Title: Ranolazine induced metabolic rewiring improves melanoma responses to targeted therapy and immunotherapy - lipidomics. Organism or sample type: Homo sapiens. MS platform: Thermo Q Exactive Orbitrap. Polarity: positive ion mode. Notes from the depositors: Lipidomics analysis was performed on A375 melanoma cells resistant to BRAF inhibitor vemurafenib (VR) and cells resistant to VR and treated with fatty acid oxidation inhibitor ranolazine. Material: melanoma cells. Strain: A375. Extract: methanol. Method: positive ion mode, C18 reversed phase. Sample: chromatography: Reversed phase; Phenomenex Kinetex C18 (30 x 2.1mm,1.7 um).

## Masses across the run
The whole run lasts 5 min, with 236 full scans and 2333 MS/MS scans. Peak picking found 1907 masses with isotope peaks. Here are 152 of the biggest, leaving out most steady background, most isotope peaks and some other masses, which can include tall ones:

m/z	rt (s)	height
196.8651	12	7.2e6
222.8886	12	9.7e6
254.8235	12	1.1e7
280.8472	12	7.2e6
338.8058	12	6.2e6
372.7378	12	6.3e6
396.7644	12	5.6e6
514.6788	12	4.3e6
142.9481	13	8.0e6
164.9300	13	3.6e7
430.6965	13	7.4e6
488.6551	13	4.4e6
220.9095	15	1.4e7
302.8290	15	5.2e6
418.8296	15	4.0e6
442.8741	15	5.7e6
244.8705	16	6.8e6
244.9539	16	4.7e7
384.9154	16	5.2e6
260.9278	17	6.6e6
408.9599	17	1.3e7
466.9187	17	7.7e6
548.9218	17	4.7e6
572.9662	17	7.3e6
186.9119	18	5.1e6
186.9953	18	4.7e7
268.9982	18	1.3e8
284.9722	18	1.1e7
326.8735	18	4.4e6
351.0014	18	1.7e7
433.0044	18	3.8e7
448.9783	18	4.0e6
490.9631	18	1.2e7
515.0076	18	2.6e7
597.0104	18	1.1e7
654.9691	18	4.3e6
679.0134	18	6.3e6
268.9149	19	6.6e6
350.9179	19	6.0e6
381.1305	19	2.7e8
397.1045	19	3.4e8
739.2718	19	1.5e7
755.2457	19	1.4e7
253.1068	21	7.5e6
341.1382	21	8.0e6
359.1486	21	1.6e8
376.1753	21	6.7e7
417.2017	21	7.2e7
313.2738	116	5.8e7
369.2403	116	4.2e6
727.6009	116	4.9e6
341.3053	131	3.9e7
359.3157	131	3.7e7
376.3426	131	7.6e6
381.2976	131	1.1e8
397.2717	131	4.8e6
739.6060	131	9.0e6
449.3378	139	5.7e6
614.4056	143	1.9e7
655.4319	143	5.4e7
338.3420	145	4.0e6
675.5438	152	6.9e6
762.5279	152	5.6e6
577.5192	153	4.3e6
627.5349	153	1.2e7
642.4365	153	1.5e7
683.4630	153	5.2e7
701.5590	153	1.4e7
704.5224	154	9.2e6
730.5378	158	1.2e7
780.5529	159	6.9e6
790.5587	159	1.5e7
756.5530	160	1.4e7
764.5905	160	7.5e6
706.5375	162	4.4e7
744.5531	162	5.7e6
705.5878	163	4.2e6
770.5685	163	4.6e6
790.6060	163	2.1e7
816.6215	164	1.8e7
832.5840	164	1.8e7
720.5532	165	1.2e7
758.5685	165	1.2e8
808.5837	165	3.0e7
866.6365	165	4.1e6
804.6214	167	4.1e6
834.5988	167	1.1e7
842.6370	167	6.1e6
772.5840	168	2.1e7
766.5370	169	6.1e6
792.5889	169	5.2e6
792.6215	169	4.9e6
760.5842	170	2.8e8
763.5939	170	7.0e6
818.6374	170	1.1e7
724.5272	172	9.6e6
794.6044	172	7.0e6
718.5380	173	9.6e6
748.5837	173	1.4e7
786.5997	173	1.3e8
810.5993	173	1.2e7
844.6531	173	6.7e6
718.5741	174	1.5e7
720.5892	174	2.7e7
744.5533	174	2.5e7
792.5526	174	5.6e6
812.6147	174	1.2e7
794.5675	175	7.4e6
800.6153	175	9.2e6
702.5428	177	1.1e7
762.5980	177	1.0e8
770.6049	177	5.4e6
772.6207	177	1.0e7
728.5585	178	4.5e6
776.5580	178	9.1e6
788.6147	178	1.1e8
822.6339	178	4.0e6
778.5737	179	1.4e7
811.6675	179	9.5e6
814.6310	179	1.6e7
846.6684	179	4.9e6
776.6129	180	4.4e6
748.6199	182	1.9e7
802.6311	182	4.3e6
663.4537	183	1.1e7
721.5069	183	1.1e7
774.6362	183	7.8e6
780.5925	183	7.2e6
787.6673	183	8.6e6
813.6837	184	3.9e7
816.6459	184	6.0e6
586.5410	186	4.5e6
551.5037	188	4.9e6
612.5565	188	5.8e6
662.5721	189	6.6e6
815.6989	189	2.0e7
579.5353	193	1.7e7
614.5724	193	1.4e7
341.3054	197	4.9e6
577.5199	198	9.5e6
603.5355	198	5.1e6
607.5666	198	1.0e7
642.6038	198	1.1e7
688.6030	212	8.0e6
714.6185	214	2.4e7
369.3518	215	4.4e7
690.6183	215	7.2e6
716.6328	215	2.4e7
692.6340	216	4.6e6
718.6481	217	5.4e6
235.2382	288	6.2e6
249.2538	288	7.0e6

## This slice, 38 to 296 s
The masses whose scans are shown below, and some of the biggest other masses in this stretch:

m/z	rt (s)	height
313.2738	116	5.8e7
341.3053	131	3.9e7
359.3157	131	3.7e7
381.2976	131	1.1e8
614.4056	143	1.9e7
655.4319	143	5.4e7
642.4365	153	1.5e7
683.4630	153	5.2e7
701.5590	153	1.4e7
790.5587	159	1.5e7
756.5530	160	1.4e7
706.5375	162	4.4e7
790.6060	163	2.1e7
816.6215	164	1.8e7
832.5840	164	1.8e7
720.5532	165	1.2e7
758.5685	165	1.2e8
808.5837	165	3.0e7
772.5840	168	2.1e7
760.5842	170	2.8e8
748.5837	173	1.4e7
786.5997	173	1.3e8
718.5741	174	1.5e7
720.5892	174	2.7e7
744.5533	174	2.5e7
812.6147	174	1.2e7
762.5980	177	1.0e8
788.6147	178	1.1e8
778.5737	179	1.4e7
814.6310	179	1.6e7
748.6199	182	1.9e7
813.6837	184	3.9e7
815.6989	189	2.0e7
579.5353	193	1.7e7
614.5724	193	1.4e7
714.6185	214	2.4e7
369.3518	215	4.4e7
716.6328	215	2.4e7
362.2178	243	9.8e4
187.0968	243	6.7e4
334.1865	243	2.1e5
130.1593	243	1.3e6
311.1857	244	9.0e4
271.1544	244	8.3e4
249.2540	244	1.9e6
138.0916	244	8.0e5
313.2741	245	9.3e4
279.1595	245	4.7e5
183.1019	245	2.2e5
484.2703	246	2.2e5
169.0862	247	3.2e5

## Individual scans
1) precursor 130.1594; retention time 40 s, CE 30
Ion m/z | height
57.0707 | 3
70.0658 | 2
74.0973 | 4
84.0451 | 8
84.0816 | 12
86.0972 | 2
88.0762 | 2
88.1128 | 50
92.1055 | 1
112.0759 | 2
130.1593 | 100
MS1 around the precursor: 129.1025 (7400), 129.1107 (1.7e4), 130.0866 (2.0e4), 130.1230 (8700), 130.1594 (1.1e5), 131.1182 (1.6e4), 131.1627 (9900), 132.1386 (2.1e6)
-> Ion formula C8H20N+; adduct and structure open.
Assigned peaks:
  57.0707 = C4H9+ loss of C4H11N
  74.0973 = C4H12N+ loss of C4H8
  86.0972 = C5H12N+ loss of C3H8
  88.1128 = C5H14N+ loss of C3H6
  130.1593 = C8H20N+ (precursor)

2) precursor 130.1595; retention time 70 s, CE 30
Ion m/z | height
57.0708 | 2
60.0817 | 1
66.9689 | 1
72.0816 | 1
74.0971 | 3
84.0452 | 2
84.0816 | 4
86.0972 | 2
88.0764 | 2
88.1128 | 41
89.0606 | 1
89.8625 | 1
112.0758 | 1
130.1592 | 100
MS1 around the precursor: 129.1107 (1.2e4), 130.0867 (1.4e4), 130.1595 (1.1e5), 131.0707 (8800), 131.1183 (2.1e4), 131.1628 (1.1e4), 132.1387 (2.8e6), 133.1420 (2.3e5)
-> Ion formula C8H20N+; adduct and structure open.
Assigned peaks:
  57.0708 = C4H9+ loss of C4H11N
  74.0971 = C4H12N+ loss of C4H8
  86.0972 = C5H12N+ loss of C3H8
  88.1128 = C5H14N+ loss of C3H6
  130.1592 = C8H20N+ (precursor)

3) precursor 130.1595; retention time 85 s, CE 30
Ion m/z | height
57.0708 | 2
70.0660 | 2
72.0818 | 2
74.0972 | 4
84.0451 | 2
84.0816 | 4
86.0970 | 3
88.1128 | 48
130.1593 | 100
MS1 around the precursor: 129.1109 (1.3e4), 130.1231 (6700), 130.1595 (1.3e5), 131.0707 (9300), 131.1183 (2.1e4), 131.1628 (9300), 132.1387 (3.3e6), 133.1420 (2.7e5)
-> Ion formula C8H20N+; adduct and structure open.
Assigned peaks:
  74.0972 = C4H12N+ loss of C4H8
  86.0970 = C5H12N+ loss of C3H8
  88.1128 = C5H14N+ loss of C3H6
  130.1593 = C8H20N+ (precursor)

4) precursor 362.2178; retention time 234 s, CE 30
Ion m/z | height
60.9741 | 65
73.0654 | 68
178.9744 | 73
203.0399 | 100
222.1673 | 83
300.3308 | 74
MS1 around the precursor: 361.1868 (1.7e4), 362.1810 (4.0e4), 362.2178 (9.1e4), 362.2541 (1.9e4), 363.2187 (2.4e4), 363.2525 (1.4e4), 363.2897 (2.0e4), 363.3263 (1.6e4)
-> Tentative composition C17H32NO7+. A better scan would help confirm this. Much of the strong signal is not assigned to this ion.

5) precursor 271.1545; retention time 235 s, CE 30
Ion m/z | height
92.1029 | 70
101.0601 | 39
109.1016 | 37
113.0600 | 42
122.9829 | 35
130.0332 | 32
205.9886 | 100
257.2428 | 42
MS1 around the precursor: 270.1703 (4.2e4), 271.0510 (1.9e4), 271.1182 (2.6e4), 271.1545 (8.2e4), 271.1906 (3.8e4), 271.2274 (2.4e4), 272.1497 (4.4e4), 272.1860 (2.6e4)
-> Tentative composition C14H23O5+. Another ion of the same compound would help confirm this. Much of the strong signal is not assigned to this ion. The spectrum may be mixed.

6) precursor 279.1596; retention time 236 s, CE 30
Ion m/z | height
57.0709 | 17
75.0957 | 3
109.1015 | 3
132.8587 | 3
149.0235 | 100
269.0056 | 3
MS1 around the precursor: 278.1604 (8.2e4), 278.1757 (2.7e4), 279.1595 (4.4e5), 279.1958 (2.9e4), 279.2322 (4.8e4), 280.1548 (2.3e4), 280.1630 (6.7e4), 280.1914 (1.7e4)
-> [M+H]+ of C16H22O4; a weak lead is Dibutyl phthalate, CCCCOC(=O)c1ccccc1C(=O)OCCCC or something close to it.
Assigned peaks:
  57.0709 = C4H9+
  149.0235 = C8H5O3+

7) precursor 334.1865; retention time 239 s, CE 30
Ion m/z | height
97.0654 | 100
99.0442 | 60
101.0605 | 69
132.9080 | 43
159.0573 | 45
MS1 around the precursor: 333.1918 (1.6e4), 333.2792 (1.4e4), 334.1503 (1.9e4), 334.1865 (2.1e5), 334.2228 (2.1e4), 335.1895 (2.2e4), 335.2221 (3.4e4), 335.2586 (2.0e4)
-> Tentative composition C15H28NO7+. A better scan would help confirm this.
Assigned peaks:
  97.0654 = C6H9O+
  99.0442 = C5H7O2+
  101.0605 = C5H9O2+

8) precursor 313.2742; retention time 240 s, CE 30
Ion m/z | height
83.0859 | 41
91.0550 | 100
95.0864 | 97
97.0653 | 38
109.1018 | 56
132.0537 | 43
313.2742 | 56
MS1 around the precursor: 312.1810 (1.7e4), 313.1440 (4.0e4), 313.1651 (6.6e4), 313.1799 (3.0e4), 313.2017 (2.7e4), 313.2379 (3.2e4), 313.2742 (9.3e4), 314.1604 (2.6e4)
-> C19H37O3+; most likely C19H36O3 as [M+H]+. No structure assigned. The spectrum may be mixed.
Assigned peaks:
  83.0859 = C6H11+
  91.0550 = C7H7+
  95.0864 = C7H11+
  97.0653 = C6H9O+
  109.1018 = C8H13+
  313.2742 = C19H37O3+ (precursor)

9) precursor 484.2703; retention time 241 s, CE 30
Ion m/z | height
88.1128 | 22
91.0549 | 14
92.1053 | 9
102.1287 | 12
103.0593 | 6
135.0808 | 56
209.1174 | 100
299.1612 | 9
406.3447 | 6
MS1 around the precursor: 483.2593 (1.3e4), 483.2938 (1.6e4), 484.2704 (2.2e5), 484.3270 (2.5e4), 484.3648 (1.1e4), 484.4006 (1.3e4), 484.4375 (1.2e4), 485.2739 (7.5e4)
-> Tentative composition C28H38NO6+. Another ion of the same compound would help confirm this.
Assigned peaks:
  88.1128 = C5H14N+
  91.0549 = C7H7+
  102.1287 = C6H16N+
  135.0808 = C9H11O+

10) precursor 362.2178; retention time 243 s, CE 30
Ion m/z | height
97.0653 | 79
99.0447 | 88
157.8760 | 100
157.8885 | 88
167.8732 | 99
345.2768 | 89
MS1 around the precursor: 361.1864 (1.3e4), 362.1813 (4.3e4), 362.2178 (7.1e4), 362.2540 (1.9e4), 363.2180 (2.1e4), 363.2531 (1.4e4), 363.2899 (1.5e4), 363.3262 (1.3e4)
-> Tentative composition C17H32NO7+. A better scan would help confirm this. Much of the strong signal is not assigned to this ion. The spectrum may be mixed.

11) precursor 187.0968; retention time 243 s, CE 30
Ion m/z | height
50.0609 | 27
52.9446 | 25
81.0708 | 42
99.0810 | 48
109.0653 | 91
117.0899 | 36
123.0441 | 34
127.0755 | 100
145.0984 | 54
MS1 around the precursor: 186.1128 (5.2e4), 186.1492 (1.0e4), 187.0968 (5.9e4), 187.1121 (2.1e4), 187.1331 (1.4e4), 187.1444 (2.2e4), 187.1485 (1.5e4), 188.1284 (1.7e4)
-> Tentative composition C9H15O4+. The spectrum may be mixed.
Assigned peaks:
  81.0708 = C6H9+
  99.0810 = C6H11O+ loss of C3H4O3
  109.0653 = C7H9O+ loss of C2H6O3
  123.0441 = C7H7O2+
  127.0755 = C7H11O2+ loss of C2H4O2

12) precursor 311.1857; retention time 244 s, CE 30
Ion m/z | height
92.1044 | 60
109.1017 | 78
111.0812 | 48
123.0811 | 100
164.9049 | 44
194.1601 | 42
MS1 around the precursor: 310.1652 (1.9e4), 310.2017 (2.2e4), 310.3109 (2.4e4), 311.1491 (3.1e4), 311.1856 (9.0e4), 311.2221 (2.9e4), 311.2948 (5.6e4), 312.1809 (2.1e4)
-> Tentative composition C17H27O5+. The call may need more than this one scan. The spectrum may be mixed.
Assigned peaks:
  109.1017 = C8H13+
  111.0812 = C7H11O+
  123.0811 = C8H11O+

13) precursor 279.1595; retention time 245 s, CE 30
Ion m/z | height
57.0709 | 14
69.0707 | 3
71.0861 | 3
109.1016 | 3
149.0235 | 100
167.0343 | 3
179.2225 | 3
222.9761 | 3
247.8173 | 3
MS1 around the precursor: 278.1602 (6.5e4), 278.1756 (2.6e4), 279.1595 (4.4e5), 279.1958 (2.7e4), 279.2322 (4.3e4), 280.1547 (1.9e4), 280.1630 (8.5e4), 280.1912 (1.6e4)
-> [M+H]+ of C16H22O4; a weak lead is MEHP, CCCCC(CC)COC(=O)c1ccccc1C(=O)O or something close to it.
Assigned peaks:
  57.0709 = C4H9+
  149.0235 = C8H5O3+
Possible structures for C16H22O4 [M+H]+ (probability):
  MEHP, CCCCC(CC)COC(=O)c1ccccc1C(=O)O 0.33
  Octyl hydrogen phthalate, CCCCCCCCOC(=O)c1ccccc1C(=O)O 0.04
  something else 0.63

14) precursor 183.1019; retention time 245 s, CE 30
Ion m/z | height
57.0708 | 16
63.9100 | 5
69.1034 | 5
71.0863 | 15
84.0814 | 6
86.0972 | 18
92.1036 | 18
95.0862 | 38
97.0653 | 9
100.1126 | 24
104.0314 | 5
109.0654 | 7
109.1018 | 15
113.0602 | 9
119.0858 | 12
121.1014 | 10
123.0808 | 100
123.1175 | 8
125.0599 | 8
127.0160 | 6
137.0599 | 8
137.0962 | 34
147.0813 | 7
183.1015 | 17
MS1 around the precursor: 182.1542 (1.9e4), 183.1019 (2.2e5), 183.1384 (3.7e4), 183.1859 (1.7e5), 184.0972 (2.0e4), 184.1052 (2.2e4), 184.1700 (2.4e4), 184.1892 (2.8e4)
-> Losses from the precursor: CH2O2 to 137.0962, C2H4O2 to 123.0808. By mass alone: 123.1175 C9H15+, 123.0808 C8H11O+, 121.1014 C9H13+, 119.0858 C9H11+, 113.0602 C6H9O2+, 109.1018 C8H13+, 109.0654 C7H9O+, 97.0653 C6H9O+, 95.0862 C7H11+, 71.0863 C5H11+, 57.0708 C4H9+. Formula: undetermined. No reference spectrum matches. The spectrum may be mixed.

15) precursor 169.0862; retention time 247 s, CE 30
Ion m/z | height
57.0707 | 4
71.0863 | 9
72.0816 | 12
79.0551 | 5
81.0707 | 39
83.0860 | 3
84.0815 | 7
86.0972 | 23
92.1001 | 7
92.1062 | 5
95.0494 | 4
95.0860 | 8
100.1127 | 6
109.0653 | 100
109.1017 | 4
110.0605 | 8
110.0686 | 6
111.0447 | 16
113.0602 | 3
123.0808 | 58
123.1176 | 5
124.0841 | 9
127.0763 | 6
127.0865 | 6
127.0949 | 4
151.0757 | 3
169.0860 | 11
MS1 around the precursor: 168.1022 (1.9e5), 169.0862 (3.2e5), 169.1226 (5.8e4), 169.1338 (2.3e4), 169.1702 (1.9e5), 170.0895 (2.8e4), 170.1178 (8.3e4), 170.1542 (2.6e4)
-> Losses from the precursor: CH2O2 to 123.0808, C2H4O2 to 109.0653. By mass alone: 127.0763 C7H11O2+, 123.0808 C8H11O+, 111.0447 C6H7O2+, 110.0605 C6H8NO+, 109.0653 C7H9O+, 95.0860 C7H11+, 81.0707 C6H9+, 79.0551 C6H7+, 71.0863 C5H11+. Formula: undetermined. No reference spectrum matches. The spectrum may be mixed.

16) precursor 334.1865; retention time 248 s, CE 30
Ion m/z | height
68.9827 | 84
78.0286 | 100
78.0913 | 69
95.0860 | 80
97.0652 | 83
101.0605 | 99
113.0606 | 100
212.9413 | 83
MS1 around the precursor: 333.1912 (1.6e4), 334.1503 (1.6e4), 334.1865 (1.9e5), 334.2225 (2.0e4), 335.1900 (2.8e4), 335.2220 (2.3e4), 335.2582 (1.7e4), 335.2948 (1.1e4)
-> C15H28NO7+; most likely C15H24O7 as [M+NH4]+. No structure assigned. A better scan would help confirm this.
Assigned peaks:
  95.0860 = C7H11+
  97.0652 = C6H9O+
  101.0605 = C5H9O2+
  113.0606 = C6H9O2+

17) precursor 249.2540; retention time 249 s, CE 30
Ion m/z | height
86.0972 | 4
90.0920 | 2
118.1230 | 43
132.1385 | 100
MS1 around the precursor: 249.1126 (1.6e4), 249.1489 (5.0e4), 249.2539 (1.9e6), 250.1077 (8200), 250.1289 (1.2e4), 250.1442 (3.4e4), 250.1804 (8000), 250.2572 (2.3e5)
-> By mass alone: 132.1385 C7H18NO+, 118.1230 C6H16NO+. Formula: undetermined. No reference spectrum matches.

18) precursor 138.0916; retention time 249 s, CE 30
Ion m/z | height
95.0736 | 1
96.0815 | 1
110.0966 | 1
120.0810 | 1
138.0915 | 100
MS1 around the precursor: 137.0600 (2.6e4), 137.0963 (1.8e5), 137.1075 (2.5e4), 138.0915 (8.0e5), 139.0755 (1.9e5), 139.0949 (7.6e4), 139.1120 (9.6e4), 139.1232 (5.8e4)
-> C8H12NO+; most likely C8H11NO as [M+H]+. No structure assigned.
Assigned peaks:
  96.0815 = C6H10N+ loss of C2H2O
  110.0966 = C7H12N+ loss of CO
  120.0810 = C8H10N+ loss of H2O
  138.0915 = C8H12NO+ (precursor)

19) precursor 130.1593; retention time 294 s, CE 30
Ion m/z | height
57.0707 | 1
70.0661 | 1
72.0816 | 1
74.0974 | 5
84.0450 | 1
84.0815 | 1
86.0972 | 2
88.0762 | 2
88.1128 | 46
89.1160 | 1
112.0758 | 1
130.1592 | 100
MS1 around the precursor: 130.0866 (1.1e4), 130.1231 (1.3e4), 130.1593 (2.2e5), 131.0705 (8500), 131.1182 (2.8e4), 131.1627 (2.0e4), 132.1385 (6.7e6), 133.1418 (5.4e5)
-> Ion formula C8H20N+; adduct and structure open. Class: Organonitrogen compounds.
Assigned peaks:
  74.0974 = C4H12N+ loss of C4H8
  86.0972 = C5H12N+ loss of C3H8
  88.1128 = C5H14N+ loss of C3H6
  130.1592 = C8H20N+ (precursor)

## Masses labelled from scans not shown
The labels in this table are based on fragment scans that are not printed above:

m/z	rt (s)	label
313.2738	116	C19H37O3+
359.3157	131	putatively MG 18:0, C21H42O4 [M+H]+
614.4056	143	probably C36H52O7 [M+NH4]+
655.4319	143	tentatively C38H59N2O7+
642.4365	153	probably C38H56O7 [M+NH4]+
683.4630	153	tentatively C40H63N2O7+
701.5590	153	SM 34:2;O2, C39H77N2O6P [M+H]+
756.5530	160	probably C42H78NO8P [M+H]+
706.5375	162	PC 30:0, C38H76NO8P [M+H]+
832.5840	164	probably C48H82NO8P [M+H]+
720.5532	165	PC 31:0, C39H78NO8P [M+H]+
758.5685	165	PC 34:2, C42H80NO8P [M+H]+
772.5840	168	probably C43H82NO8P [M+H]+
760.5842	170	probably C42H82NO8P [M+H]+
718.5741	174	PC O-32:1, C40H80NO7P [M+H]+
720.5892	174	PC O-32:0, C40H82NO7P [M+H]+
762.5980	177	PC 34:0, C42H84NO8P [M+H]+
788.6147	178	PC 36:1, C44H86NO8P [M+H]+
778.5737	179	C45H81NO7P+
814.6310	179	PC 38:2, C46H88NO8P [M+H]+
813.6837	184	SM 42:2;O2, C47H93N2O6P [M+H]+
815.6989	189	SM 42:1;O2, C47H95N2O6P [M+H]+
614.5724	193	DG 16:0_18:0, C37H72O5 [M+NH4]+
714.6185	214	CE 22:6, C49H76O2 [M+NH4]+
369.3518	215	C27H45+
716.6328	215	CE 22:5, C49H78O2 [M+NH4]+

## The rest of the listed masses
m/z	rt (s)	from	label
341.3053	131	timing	probably [M+H-H2O]+ of the molecule that gives 359.3157 (putatively MG 18:0)
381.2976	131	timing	probably [M+Na]+ of the molecule that gives 359.3157 (putatively MG 18:0)
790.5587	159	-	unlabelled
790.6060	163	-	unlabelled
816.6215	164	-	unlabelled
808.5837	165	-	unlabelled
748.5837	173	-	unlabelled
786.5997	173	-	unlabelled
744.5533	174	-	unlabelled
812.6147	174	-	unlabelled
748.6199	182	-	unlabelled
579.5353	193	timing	probably [M+H-H2O]+ of the molecule that gives 614.5724 (DG 16:0_18:0)
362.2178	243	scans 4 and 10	tentatively C17H32NO7+ (the spectrum may be mixed)
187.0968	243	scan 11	tentatively C9H15O4+ (the spectrum may be mixed)
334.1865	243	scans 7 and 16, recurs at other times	probably C15H24O7 [M+NH4]+ (perhaps background, or a peak's tail)
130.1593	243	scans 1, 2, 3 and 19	C8H20N+
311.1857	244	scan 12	tentatively C17H27O5+ (the spectrum may be mixed)
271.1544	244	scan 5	tentatively C14H23O5+ (the spectrum may be mixed)
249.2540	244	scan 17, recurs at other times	unlabelled (perhaps background, or a peak's tail)
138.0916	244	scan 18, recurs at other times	probably C8H11NO [M+H]+ (perhaps background, or a peak's tail)
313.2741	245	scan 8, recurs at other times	probably C19H36O3 [M+H]+ (the spectrum may be mixed) (perhaps background, or a peak's tail)
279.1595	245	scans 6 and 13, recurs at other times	tentatively Dibutyl phthalate or an isomer, C16H22O4 [M+H]+, usually a lab contaminant (perhaps background, or a peak's tail)
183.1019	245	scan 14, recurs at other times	unlabelled (perhaps background, or a peak's tail)
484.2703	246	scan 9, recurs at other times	tentatively C28H38NO6+ (perhaps background, or a peak's tail)
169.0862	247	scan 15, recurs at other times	unlabelled (perhaps background, or a peak's tail)

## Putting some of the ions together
- At 131 s, 3 masses probably come from one molecule, putatively MG 18:0 (C21H42O4): 359.3157 [M+H]+, 381.2976 [M+Na]+ and 341.3053 [M+H-H2O]+.
- At 193 s, 2 masses probably come from one molecule, DG 16:0_18:0 (C37H72O5): 614.5724 [M+NH4]+ and 579.5353 [M+H-H2O]+.